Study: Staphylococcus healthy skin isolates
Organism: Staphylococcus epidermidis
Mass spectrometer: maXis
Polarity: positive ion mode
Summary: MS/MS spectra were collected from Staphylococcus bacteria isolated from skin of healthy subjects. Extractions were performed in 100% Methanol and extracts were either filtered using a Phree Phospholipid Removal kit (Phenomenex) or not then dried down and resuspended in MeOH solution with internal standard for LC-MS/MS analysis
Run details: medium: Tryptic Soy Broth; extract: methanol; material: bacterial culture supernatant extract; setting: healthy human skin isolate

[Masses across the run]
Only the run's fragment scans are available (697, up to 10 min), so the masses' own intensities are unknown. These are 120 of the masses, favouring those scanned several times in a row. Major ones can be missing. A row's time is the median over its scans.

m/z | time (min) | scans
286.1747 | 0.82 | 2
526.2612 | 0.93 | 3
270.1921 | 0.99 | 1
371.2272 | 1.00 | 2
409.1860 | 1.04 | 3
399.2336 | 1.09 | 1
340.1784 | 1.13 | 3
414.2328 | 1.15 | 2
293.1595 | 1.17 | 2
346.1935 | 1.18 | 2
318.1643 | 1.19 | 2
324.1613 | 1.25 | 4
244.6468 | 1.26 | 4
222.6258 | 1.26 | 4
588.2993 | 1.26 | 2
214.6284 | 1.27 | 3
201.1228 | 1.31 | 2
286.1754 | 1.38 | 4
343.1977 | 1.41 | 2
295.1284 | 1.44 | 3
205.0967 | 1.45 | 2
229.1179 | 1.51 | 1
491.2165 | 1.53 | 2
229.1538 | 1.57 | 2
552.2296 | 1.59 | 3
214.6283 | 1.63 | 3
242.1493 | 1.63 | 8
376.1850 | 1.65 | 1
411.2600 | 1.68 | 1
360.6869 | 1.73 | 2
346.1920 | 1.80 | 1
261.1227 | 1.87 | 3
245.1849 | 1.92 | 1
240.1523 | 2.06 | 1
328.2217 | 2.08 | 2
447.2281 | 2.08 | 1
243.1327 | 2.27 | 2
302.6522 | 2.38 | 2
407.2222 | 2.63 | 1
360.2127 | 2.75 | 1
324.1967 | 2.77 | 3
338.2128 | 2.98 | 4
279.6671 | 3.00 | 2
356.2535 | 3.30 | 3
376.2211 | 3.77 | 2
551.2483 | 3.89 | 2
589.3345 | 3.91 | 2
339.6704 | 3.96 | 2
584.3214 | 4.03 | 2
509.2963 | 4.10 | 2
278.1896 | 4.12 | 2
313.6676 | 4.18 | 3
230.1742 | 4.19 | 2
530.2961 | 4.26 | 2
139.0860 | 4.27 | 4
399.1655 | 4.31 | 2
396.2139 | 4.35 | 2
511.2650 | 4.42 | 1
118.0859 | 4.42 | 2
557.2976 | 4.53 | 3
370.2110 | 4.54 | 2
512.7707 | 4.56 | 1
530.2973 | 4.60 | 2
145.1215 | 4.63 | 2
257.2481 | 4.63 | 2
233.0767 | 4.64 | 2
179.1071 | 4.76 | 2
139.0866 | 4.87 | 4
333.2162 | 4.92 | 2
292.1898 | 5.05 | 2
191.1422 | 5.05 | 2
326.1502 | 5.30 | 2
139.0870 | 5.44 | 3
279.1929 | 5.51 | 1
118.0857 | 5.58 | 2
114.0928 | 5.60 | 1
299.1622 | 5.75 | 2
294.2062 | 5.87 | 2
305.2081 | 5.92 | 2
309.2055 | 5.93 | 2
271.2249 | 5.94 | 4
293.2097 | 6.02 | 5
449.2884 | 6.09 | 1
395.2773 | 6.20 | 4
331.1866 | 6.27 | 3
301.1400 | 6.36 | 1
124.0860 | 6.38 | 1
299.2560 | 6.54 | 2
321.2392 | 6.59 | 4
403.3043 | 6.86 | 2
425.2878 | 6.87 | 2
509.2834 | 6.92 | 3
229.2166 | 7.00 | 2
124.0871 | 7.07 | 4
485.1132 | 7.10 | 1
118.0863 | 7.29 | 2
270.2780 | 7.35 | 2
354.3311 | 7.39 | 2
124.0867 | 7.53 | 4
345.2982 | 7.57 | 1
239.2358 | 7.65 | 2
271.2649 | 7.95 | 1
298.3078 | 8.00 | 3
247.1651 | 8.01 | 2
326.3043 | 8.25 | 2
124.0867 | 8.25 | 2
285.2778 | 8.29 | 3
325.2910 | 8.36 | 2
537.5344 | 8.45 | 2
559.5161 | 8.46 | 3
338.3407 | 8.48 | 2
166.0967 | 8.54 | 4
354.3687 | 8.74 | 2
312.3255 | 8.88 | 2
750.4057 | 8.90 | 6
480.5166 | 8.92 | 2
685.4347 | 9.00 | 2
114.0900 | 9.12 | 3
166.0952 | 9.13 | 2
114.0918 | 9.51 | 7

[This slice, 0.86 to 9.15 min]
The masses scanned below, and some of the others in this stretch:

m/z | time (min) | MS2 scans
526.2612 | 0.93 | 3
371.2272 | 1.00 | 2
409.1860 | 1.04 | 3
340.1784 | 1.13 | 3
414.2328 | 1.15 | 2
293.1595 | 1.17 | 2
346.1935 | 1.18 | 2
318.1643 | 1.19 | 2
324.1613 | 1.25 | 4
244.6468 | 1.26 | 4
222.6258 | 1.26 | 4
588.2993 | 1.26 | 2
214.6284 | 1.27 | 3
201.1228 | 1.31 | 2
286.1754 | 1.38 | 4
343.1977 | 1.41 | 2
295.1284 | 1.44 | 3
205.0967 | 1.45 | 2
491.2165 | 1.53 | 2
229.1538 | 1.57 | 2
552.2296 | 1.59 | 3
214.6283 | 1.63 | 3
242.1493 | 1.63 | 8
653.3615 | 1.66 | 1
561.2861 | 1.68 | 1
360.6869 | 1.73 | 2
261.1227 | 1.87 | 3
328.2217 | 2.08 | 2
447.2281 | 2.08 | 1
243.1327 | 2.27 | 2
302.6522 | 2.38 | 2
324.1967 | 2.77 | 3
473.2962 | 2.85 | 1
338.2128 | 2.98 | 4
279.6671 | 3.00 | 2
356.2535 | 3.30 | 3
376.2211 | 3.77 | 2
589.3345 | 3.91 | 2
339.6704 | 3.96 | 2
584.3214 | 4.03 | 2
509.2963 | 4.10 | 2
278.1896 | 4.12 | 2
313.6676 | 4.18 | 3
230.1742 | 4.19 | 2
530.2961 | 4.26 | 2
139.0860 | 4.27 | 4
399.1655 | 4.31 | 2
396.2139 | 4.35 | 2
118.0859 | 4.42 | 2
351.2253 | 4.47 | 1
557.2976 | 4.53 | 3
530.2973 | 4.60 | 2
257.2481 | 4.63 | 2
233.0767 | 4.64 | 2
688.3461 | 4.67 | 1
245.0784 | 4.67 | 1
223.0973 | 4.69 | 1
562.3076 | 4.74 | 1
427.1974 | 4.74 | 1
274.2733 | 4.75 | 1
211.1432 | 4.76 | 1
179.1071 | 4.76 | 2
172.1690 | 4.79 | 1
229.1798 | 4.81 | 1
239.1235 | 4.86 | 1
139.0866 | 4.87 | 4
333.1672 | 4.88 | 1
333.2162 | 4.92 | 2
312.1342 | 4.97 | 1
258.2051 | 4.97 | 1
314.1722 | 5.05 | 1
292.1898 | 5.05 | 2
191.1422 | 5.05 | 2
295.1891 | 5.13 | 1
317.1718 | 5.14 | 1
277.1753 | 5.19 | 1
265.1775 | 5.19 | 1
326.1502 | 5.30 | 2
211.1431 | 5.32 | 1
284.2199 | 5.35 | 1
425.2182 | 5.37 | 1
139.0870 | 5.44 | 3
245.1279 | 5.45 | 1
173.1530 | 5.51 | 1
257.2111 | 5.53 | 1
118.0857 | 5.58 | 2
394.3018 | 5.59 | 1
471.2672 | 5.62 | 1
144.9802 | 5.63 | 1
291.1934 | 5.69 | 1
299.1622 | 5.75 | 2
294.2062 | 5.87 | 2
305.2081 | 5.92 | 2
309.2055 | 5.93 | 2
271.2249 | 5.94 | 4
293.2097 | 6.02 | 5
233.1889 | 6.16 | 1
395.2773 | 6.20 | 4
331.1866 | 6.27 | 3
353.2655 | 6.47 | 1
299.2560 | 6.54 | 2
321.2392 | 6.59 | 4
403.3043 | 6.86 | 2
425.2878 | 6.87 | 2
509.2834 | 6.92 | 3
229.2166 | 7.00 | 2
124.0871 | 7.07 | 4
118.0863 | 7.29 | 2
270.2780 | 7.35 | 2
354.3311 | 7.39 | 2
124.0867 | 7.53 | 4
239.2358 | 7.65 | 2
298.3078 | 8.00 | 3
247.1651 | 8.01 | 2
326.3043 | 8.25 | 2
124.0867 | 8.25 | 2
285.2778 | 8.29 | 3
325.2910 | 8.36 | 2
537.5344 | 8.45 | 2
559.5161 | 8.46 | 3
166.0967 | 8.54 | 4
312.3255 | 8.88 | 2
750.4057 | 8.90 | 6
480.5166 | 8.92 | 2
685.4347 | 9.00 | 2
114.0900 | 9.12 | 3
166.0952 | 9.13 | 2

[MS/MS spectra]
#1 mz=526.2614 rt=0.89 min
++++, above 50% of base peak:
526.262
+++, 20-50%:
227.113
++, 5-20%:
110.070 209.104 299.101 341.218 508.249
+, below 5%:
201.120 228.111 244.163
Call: Tentatively CC(C)CC(NC(=O)CNC(=O)C(N)CCC(=O)O)C(=O)NC(Cc1cnc[nH]1)C(=O)NC(C)C(=O)O or a related isomer (C22H35N7O8, [M+H]+). Likely class: Polypeptides. A better scan would help confirm this.
Peaks:
110.070 C5H8N3+
244.163 C11H22N3O3+
299.101 C11H15N4O6+
508.249 C22H34N7O7+ (loss of H2O)
526.262 precursor
Structure candidates for C22H35N7O8 [M+H]+, most likely first:
CC(C)CC(NC(=O)CNC(=O)C(N)CCC(=O)O)C(=O)NC(Cc1cnc[nH]1)C(=O)NC(C)C(=O)O (0.22)
CCC(C)C(NC(=O)CNC(=O)C(N)CCC(=O)O)C(=O)NC(Cc1cnc[nH]1)C(=O)NC(C)C(=O)O (in silico) (0.03)
none of these (0.75)

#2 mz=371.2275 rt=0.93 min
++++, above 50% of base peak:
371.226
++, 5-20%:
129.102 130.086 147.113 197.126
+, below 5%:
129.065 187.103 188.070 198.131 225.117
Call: Tentative composition C17H31N4O5+. A better scan would help confirm this.
Peaks:
129.065 C5H9N2O2+
129.102 C6H13N2O+
130.086 C6H12NO2+
147.113 C6H15N2O2+
188.070 C11H10NO2+
225.117 C6H17N4O5+
371.226 precursor

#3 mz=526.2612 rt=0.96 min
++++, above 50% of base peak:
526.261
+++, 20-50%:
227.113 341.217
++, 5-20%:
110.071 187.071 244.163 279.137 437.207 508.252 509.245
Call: Tentatively CC(C)CC(NC(=O)CNC(=O)C(N)CCC(=O)O)C(=O)NC(Cc1cnc[nH]1)C(=O)NC(C)C(=O)O or a related isomer (C22H35N7O8, [M+H]+). Likely class: Polypeptides. A better scan would help confirm this.
Peaks:
110.071 C5H8N3+
244.163 C11H22N3O3+
437.207 C20H29N4O7+ (loss of C2H7N3O)
508.252 C22H34N7O7+ (loss of H2O)
526.261 precursor
Structure candidates for C22H35N7O8 [M+H]+, most likely first:
CC(C)CC(NC(=O)CNC(=O)C(N)CCC(=O)O)C(=O)NC(Cc1cnc[nH]1)C(=O)NC(C)C(=O)O (0.22)
CCC(C)C(NC(=O)CNC(=O)C(N)CCC(=O)O)C(=O)NC(Cc1cnc[nH]1)C(=O)NC(C)C(=O)O (in silico) (0.03)
none of these (0.75)

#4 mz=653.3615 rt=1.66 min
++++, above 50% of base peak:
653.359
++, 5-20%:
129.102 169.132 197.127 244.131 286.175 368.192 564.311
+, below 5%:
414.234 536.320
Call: Ion C29H49N8O9+, likely [M+H]+ of C29H48N8O9; structure open. Likely class: Polypeptides.
Peaks:
129.102 C6H13N2O+
169.132 C9H17N2O+
536.320 C25H42N7O6+
564.311 C26H42N7O7+ (loss of C3H7NO2)
653.359 precursor
Structure candidates for C29H48N8O9 [M+H]+, most likely first:
CC(NC(=O)C(NC(=O)C1CCCN1C(=O)C(CCCCN)NC(=O)C(CCC(N)=O)NC(=O)C1CCC(=O)N1)C(C)C)C(=O)O (in silico) (0.14)
none of these (0.86)

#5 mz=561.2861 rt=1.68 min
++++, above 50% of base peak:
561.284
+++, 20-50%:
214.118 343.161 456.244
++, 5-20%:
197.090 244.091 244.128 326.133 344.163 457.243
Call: Ion C23H41N6O10+, likely [M+H]+ of C23H40N6O10; structure open. Likely class: Carboxylic acids and derivatives.
Peaks:
214.118 C9H16N3O3+
244.128 C10H18N3O4+
456.244 C20H34N5O7+
457.243 C19H33N6O7+
Structure candidates for C23H40N6O10 [M+H]+, most likely first:
CCC(C)C(NC(=O)C(CCC(=O)O)NC(=O)C(CC(N)=O)NC(=O)C(N)C(C)C)C(=O)NC(CO)C(=O)O (in silico) (0.15)
none of these (0.85)

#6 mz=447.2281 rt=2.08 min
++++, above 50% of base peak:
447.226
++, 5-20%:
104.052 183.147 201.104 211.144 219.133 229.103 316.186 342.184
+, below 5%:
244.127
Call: Ion C19H35N4O6S+, likely [M+H]+ of C19H34N4O6S; structure open.
Peaks:
104.052 C4H10NS+
183.147 C10H19N2O+
211.144 C11H19N2O2+
219.133 C9H19N2O4+
244.127 C10H18N3O4+
447.226 precursor
Structure candidates for C19H34N4O6S [M+H]+, most likely first:
CSCCC(N)C(=O)N1CCCC1C(=O)NC(CC(C)C)C(=O)NC(CO)C(=O)O (in silico) (0.06)
CCC(C)C(NC(=O)C1CCCN1C(=O)C(N)CCSC)C(=O)NC(CO)C(=O)O (in silico) (0.05)
none of these (0.89)

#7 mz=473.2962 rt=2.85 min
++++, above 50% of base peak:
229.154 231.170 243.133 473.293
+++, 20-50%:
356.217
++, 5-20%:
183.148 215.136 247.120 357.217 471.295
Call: Ion C22H41N4O7+, likely [M+H]+ of C22H40N4O7; structure open.
Peaks:
183.148 C10H19N2O+
215.136 C10H19N2O3+
229.154 C11H21N2O3+
231.170 C11H23N2O3+
243.133 C11H19N2O4+
356.217 C17H30N3O5+
473.293 precursor

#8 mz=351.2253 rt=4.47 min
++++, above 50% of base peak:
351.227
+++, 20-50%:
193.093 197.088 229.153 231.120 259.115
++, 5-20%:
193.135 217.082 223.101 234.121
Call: The ion is C17H32N2NaO4+. This ion alone may not settle the call.

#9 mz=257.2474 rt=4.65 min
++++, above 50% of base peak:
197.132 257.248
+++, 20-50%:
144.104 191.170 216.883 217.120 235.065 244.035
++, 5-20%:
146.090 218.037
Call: Tentative composition C16H33O2+. A better scan would help confirm this. Some main peaks are unassigned, so the spectrum may be mixed.

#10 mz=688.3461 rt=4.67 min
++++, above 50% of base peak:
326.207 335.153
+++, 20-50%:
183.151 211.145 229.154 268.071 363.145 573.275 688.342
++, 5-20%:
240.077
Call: Tentative composition C36H46N7O7+.
Peaks:
183.151 C10H19N2O+
211.145 C11H19N2O2+
229.154 C11H21N2O3+
240.077 C13H10N3O2+
268.071 C14H10N3O3+
688.342 precursor

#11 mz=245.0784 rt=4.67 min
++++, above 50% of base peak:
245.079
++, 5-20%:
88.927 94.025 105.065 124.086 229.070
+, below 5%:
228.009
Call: The ion is C12H14NaO4+. This ion alone may not settle the call.

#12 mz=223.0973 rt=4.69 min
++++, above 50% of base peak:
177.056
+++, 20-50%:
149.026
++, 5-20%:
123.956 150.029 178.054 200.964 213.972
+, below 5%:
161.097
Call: [M+H]+ of C12H14O4, probably Diethyl phthalate, CCOC(=O)c1ccccc1C(=O)OCC. A better scan would help confirm this.
Peaks:
161.097 C11H13O+ (loss of CH2O3)
177.056 C10H9O3+ (loss of C2H6O)
Structure candidates for C12H14O4 [M+H]+, most likely first:
Diethyl phthalate, CCOC(=O)c1ccccc1C(=O)OCC (0.75)
3,3-diethoxy-2-benzofuran-1-one, CCOC1(OCC)OC(=O)c2ccccc21 (0.06)
none of these (0.19)

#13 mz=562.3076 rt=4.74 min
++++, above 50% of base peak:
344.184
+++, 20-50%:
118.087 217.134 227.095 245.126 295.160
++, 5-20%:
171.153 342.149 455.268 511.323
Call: By mass alone: 118.087 C5H12NO2+. No confident formula. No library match.

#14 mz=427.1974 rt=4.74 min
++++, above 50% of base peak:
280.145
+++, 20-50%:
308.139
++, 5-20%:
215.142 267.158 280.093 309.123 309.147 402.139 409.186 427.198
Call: Tentative composition C22H27N4O5+.
Peaks:
215.142 C15H19O+
280.093 C12H14N3O5+
280.145 C17H18N3O+
308.139 C18H18N3O2+
309.123 C18H17N2O3+
409.186 C22H25N4O4+ (loss of H2O)
427.198 precursor

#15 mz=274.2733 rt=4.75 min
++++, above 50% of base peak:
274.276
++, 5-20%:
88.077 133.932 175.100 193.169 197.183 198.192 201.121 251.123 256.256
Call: Tentative composition C16H36NO2+.

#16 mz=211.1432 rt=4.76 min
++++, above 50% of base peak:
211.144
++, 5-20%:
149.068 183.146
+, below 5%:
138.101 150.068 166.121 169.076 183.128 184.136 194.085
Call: The ion is C11H19N2O2+. A better scan would help confirm this.

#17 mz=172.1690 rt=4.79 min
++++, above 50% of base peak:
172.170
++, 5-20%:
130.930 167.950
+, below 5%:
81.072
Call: Tentative composition C10H22NO+.

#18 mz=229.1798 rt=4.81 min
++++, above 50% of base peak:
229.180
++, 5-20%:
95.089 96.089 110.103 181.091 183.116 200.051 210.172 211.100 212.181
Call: Tentative composition C13H25O3+. A better scan would help confirm this.

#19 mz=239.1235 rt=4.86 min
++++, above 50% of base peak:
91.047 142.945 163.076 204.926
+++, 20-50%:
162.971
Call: The ion is C11H20NaO4+. This ion alone may not settle the call.

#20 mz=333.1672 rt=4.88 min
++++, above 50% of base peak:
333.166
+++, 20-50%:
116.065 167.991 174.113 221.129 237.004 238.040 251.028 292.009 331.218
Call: Tentative composition C17H26NaO5+. This ion alone may not settle the call. Some main peaks are unassigned, so the spectrum may be mixed.

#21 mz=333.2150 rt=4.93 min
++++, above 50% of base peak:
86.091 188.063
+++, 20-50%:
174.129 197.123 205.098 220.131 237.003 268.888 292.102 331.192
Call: The ion is C19H29N2O3+. A better scan would help confirm this. Some main peaks are unassigned, so the spectrum may be mixed.

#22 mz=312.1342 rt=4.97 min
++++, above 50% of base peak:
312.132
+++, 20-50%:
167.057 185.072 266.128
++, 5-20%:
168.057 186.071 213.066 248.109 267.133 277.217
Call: Ion C17H18N3O3+, likely [M+H]+ of C17H17N3O3; structure open.
Peaks:
185.072 C11H9N2O+
213.066 C12H9N2O2+ (loss of C5H9NO)
266.128 C16H16N3O+ (loss of CH2O2)
312.132 precursor
Structure candidates for C17H17N3O3 [M+H]+, most likely first:
CC(C)C(NC(=O)c1nccc2c1[nH]c1ccccc12)C(=O)O (in silico) (0.09)
CC(C)C(NC(=O)c1cc2c(cn1)[nH]c1ccccc12)C(=O)O (0.05)
none of these (0.86)

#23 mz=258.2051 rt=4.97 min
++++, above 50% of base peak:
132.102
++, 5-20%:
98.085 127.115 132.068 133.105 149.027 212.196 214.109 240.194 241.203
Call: Ion C14H28NO3+, likely [M+H]+ of C14H27NO3; structure open. A better scan would help confirm this.
Peaks:
132.102 C6H14NO2+
240.194 C14H26NO2+ (loss of H2O)

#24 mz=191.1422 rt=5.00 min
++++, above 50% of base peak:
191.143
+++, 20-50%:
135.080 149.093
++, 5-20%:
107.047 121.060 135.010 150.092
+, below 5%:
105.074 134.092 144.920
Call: The ion is C13H19O+. A better scan would help confirm this.

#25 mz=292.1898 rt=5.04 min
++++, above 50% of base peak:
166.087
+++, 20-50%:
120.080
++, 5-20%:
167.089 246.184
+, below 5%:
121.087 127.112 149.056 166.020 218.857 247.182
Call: Tentatively Phe-C8:0, CCCCCCCC(=O)NC(Cc1ccccc1)C(=O)O (C17H25NO3, [M+H]+). Likely class: Carboxylic acids and derivatives.
Peaks:
120.080 C8H10N+
166.087 C9H12NO2+
246.184 C16H24NO+ (loss of CH2O2)
Structure candidates for C17H25NO3 [M+H]+, most likely first:
Phe-C8:0, CCCCCCCC(=O)NC(Cc1ccccc1)C(=O)O (0.54)
none of these (0.46)

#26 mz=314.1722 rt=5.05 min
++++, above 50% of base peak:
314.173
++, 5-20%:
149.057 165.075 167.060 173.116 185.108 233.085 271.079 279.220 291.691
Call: Elutes with scan 25, and together they fit one molecule, C17H25NO3, as [M+H]+ there and [M+Na]+ here. The ion is then C17H25NNaO3+.

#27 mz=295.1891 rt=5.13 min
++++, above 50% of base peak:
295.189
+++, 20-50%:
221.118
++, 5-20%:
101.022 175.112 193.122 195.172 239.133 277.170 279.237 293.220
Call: Ion C17H27O4+, likely [M+H]+ of C17H26O4; structure open.

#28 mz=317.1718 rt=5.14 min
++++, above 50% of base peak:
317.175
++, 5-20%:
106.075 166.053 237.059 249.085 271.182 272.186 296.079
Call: Appears at about the same time as scan 27, and the two masses fit one molecule, C17H26O4, as [M+H]+ there and [M+Na]+ here. That would make the ion C17H26NaO4+.

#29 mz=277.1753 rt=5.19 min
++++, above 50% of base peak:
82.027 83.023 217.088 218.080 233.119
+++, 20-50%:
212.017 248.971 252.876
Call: Tentative composition C15H26NaO3+. This ion alone may not settle the call.

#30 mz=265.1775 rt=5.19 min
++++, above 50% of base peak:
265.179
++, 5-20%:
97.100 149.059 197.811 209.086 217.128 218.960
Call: Tentative composition C14H26NaO3+. This ion alone may not settle the call.

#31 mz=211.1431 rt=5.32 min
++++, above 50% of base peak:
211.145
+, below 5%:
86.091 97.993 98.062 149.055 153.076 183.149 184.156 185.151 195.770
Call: Tentative composition C11H19N2O2+. A better scan would help confirm this.

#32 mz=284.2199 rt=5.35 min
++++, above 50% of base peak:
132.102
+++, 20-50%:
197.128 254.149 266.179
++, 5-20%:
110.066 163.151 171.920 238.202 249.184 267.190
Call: Tentative composition C16H30NO3+. A better scan would help confirm this. Some main peaks are unassigned, so the spectrum may be mixed.

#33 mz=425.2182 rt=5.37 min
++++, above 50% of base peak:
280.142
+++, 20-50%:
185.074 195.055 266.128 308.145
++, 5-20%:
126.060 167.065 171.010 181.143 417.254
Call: Tentative composition C23H29N4O4+.
Peaks:
181.143 C9H17N4+
195.055 C12H7N2O+
266.128 C16H16N3O+

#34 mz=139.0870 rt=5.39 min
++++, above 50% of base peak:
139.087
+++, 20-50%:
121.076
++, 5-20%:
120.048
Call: Ion C7H11N2O+, likely [M+H]+ of C7H10N2O; structure open.
Peaks:
121.076 C7H9N2+ (loss of H2O)
139.087 precursor

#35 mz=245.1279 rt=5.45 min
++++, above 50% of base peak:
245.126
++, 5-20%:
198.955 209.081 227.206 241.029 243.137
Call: Tentative composition C14H17N2O2+.

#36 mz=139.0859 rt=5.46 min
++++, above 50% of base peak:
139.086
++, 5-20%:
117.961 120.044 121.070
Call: Tentative composition C7H11N2O+.

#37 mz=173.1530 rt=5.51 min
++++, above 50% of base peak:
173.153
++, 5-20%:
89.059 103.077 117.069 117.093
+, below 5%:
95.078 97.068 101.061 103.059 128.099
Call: Ion C10H21O2+, likely [M+H]+ of C10H20O2; structure open.

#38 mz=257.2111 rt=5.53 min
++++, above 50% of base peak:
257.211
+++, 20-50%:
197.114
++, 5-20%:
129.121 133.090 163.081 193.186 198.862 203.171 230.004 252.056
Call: Tentative composition C15H29O3+. A better scan would help confirm this. Some main peaks are unassigned, so the spectrum may be mixed.

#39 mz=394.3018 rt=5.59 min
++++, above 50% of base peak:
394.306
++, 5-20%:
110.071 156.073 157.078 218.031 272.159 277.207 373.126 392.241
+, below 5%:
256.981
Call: Tentative composition C22H40N3O3+. A better scan would help confirm this.

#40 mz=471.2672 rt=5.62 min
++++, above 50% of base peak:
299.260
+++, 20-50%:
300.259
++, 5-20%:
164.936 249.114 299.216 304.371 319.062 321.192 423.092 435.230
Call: A weak lead: LPG 15:0, C21H43O9P, [M+H]+. A better scan would help confirm this.
Peaks:
249.114 C14H17O4+
299.260 C18H35O3+

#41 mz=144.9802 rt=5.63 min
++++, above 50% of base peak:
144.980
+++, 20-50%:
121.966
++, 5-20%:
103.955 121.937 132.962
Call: Reads as inorganic or metal-containing ion. A better scan would help confirm this.

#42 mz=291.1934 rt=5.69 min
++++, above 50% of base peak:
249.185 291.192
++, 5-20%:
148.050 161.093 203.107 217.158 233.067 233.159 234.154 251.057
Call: The ion is C18H27O3+. A better scan would help confirm this.
Peaks:
203.107 C13H15O2+ (loss of C5H12O)
217.158 C15H21O+ (loss of C3H6O2)
249.185 C16H25O2+ (loss of C2H2O)
291.192 precursor

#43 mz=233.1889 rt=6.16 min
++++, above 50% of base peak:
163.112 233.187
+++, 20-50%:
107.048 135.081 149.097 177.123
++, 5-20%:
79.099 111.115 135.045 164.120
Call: The ion is C16H25O+.
Peaks:
107.048 C7H7O+
111.115 C8H15+
135.081 C9H11O+ (loss of C7H14)
149.097 C10H13O+ (loss of C6H12)
163.112 C11H15O+ (loss of C5H10)
233.187 precursor

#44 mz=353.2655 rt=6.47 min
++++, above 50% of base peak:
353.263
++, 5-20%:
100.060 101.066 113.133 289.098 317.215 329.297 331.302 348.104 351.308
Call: By mass alone: 113.133 C8H17+. No confident formula. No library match.

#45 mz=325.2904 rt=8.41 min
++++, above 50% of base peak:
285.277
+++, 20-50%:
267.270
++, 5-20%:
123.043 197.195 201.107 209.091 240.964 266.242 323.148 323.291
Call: No confident formula. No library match.

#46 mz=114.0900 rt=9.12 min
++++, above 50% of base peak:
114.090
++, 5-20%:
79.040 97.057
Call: Tentative composition C6H12NO+. This ion alone may not settle the call.

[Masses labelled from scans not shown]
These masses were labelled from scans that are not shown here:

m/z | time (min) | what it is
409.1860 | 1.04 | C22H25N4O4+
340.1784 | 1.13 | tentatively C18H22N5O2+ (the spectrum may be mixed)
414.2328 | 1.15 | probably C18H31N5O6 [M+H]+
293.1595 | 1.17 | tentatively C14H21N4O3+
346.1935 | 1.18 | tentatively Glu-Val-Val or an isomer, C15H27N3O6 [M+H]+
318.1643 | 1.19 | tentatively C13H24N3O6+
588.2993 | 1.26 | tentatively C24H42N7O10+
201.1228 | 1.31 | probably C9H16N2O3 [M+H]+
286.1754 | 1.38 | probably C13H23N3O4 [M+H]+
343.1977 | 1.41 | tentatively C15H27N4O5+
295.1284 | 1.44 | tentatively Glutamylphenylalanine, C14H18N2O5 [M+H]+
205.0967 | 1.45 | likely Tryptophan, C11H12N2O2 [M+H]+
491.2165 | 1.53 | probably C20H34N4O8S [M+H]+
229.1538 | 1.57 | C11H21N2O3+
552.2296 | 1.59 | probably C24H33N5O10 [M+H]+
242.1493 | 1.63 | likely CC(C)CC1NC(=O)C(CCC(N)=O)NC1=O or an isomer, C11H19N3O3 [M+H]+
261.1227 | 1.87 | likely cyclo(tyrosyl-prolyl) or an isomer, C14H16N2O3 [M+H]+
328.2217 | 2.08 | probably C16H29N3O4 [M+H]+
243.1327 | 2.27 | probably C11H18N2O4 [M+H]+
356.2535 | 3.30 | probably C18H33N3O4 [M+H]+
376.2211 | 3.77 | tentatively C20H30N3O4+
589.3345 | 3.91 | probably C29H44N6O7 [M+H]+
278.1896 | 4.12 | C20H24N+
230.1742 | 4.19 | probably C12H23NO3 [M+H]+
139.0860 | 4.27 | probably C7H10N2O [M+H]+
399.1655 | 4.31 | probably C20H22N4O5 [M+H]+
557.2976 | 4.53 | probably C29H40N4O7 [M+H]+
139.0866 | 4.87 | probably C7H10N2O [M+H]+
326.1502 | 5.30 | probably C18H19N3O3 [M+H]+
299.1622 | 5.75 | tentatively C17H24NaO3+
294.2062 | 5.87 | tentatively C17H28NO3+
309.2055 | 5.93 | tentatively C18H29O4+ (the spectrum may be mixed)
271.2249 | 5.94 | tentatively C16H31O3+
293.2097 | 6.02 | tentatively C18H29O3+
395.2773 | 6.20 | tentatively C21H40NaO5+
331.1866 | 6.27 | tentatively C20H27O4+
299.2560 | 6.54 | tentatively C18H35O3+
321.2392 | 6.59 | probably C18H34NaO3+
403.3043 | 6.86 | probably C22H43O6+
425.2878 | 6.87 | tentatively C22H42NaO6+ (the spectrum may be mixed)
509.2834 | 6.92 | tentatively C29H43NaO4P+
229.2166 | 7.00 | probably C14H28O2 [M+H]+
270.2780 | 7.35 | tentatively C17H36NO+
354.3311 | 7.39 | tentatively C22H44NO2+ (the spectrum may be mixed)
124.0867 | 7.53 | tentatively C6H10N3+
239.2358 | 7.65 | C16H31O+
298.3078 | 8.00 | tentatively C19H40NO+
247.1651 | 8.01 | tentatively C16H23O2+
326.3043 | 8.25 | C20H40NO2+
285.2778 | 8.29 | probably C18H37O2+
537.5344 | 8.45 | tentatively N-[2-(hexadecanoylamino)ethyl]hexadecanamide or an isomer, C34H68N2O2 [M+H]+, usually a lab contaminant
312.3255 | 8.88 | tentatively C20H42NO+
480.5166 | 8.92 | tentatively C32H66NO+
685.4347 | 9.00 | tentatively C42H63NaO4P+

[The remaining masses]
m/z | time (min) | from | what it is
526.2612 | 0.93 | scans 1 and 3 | tentatively CC(C)CC(NC(=O)CNC(=O)C(N)CCC(=O)O)C(=O)NC(Cc1cnc[nH]1)C(=O)NC(C)C(=O)O or an isomer, C22H35N7O8 [M+H]+
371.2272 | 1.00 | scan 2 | tentatively C17H31N4O5+
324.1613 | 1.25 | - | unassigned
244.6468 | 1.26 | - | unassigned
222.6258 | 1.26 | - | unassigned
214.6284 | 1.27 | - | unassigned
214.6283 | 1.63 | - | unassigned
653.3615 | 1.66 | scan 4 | probably C29H48N8O9 [M+H]+
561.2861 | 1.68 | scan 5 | probably C23H40N6O10 [M+H]+
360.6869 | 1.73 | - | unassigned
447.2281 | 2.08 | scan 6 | probably C19H34N4O6S [M+H]+
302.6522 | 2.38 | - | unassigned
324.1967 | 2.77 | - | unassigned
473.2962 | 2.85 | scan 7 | probably C22H40N4O7 [M+H]+
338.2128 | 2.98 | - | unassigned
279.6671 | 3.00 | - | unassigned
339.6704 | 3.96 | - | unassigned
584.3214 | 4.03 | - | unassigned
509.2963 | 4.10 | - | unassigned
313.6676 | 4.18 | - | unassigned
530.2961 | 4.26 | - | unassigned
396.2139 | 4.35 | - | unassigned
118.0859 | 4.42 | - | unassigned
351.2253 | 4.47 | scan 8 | probably C17H32N2NaO4+
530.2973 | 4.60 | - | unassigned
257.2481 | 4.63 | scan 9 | tentatively C16H33O2+ (the spectrum may be mixed)
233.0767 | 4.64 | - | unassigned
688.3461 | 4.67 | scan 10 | tentatively C36H46N7O7+
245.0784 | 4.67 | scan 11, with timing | probably [M+Na]+ of the molecule that gives 223.0973 (likely Diethyl phthalate), usually a lab contaminant
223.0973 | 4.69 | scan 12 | likely Diethyl phthalate, C12H14O4 [M+H]+, usually a lab contaminant
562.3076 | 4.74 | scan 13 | unassigned
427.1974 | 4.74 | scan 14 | tentatively C22H27N4O5+
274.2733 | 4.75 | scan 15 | tentatively C16H36NO2+
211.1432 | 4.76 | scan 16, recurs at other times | probably C11H19N2O2+ (perhaps background, or a peak's tail)
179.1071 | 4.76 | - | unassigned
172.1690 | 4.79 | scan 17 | tentatively C10H22NO+
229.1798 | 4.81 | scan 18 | tentatively C13H25O3+
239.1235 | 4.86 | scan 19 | probably C11H20NaO4+
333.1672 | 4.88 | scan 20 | tentatively C17H26NaO5+ (the spectrum may be mixed)
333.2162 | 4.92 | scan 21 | probably C19H29N2O3+ (the spectrum may be mixed)
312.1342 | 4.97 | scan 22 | probably C17H17N3O3 [M+H]+
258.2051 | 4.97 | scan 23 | probably C14H27NO3 [M+H]+
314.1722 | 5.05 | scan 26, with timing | probably [M+Na]+ of the molecule that gives 292.1898 (tentatively Phe-C8:0)
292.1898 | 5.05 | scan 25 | tentatively Phe-C8:0, C17H25NO3 [M+H]+
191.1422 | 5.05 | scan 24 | probably C13H19O+
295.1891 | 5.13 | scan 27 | probably C17H26O4 [M+H]+
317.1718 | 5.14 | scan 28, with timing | probably [M+Na]+ of the molecule that gives 295.1891 (C17H26O4)
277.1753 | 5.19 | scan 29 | tentatively C15H26NaO3+
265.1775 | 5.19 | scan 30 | tentatively C14H26NaO3+
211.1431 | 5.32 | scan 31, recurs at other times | tentatively C11H19N2O2+ (perhaps background, or a peak's tail)
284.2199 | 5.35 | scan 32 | tentatively C16H30NO3+ (the spectrum may be mixed)
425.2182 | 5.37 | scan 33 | tentatively C23H29N4O4+
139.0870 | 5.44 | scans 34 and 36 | probably C7H10N2O [M+H]+
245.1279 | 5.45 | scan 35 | tentatively C14H17N2O2+
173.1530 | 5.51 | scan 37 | probably C10H20O2 [M+H]+
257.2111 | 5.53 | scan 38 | tentatively C15H29O3+ (the spectrum may be mixed)
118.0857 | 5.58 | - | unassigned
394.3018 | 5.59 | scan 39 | tentatively C22H40N3O3+
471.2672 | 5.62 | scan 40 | tentatively LPG 15:0, C21H43O9P [M+H]+
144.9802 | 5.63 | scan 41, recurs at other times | probably an inorganic or metal-containing ion (perhaps background, or a peak's tail)
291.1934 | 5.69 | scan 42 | probably C18H27O3+
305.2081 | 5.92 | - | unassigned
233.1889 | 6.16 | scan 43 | C16H25O+
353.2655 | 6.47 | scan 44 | unassigned
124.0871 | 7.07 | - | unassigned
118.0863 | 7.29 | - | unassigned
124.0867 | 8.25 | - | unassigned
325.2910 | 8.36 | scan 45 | unassigned
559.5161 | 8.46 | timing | probably [M+Na]+ of the molecule that gives 537.5344 (tentatively N-[2-(hexadecanoylamino)ethyl]hexadecanamide or an isomer), usually a lab contaminant
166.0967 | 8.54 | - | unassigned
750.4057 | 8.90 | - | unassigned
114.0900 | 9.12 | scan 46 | tentatively C6H12NO+
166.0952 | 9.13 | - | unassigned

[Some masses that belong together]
- At 4.69 min, 2 masses probably come from one molecule, likely Diethyl phthalate (C12H14O4), usually a lab contaminant: 223.0973 [M+H]+ and 245.0784 [M+Na]+.
- At 5.05 min, 2 masses probably come from one molecule, tentatively Phe-C8:0 (C17H25NO3): 292.1898 [M+H]+ and 314.1722 [M+Na]+.
- At 5.13 min, 2 masses probably come from one molecule, C17H26O4: 295.1891 [M+H]+ and 317.1718 [M+Na]+.
- At 8.45 min, 2 masses probably come from one molecule, tentatively N-[2-(hexadecanoylamino)ethyl]hexadecanamide or an isomer (C34H68N2O2), usually a lab contaminant: 537.5344 [M+H]+ and 559.5161 [M+Na]+.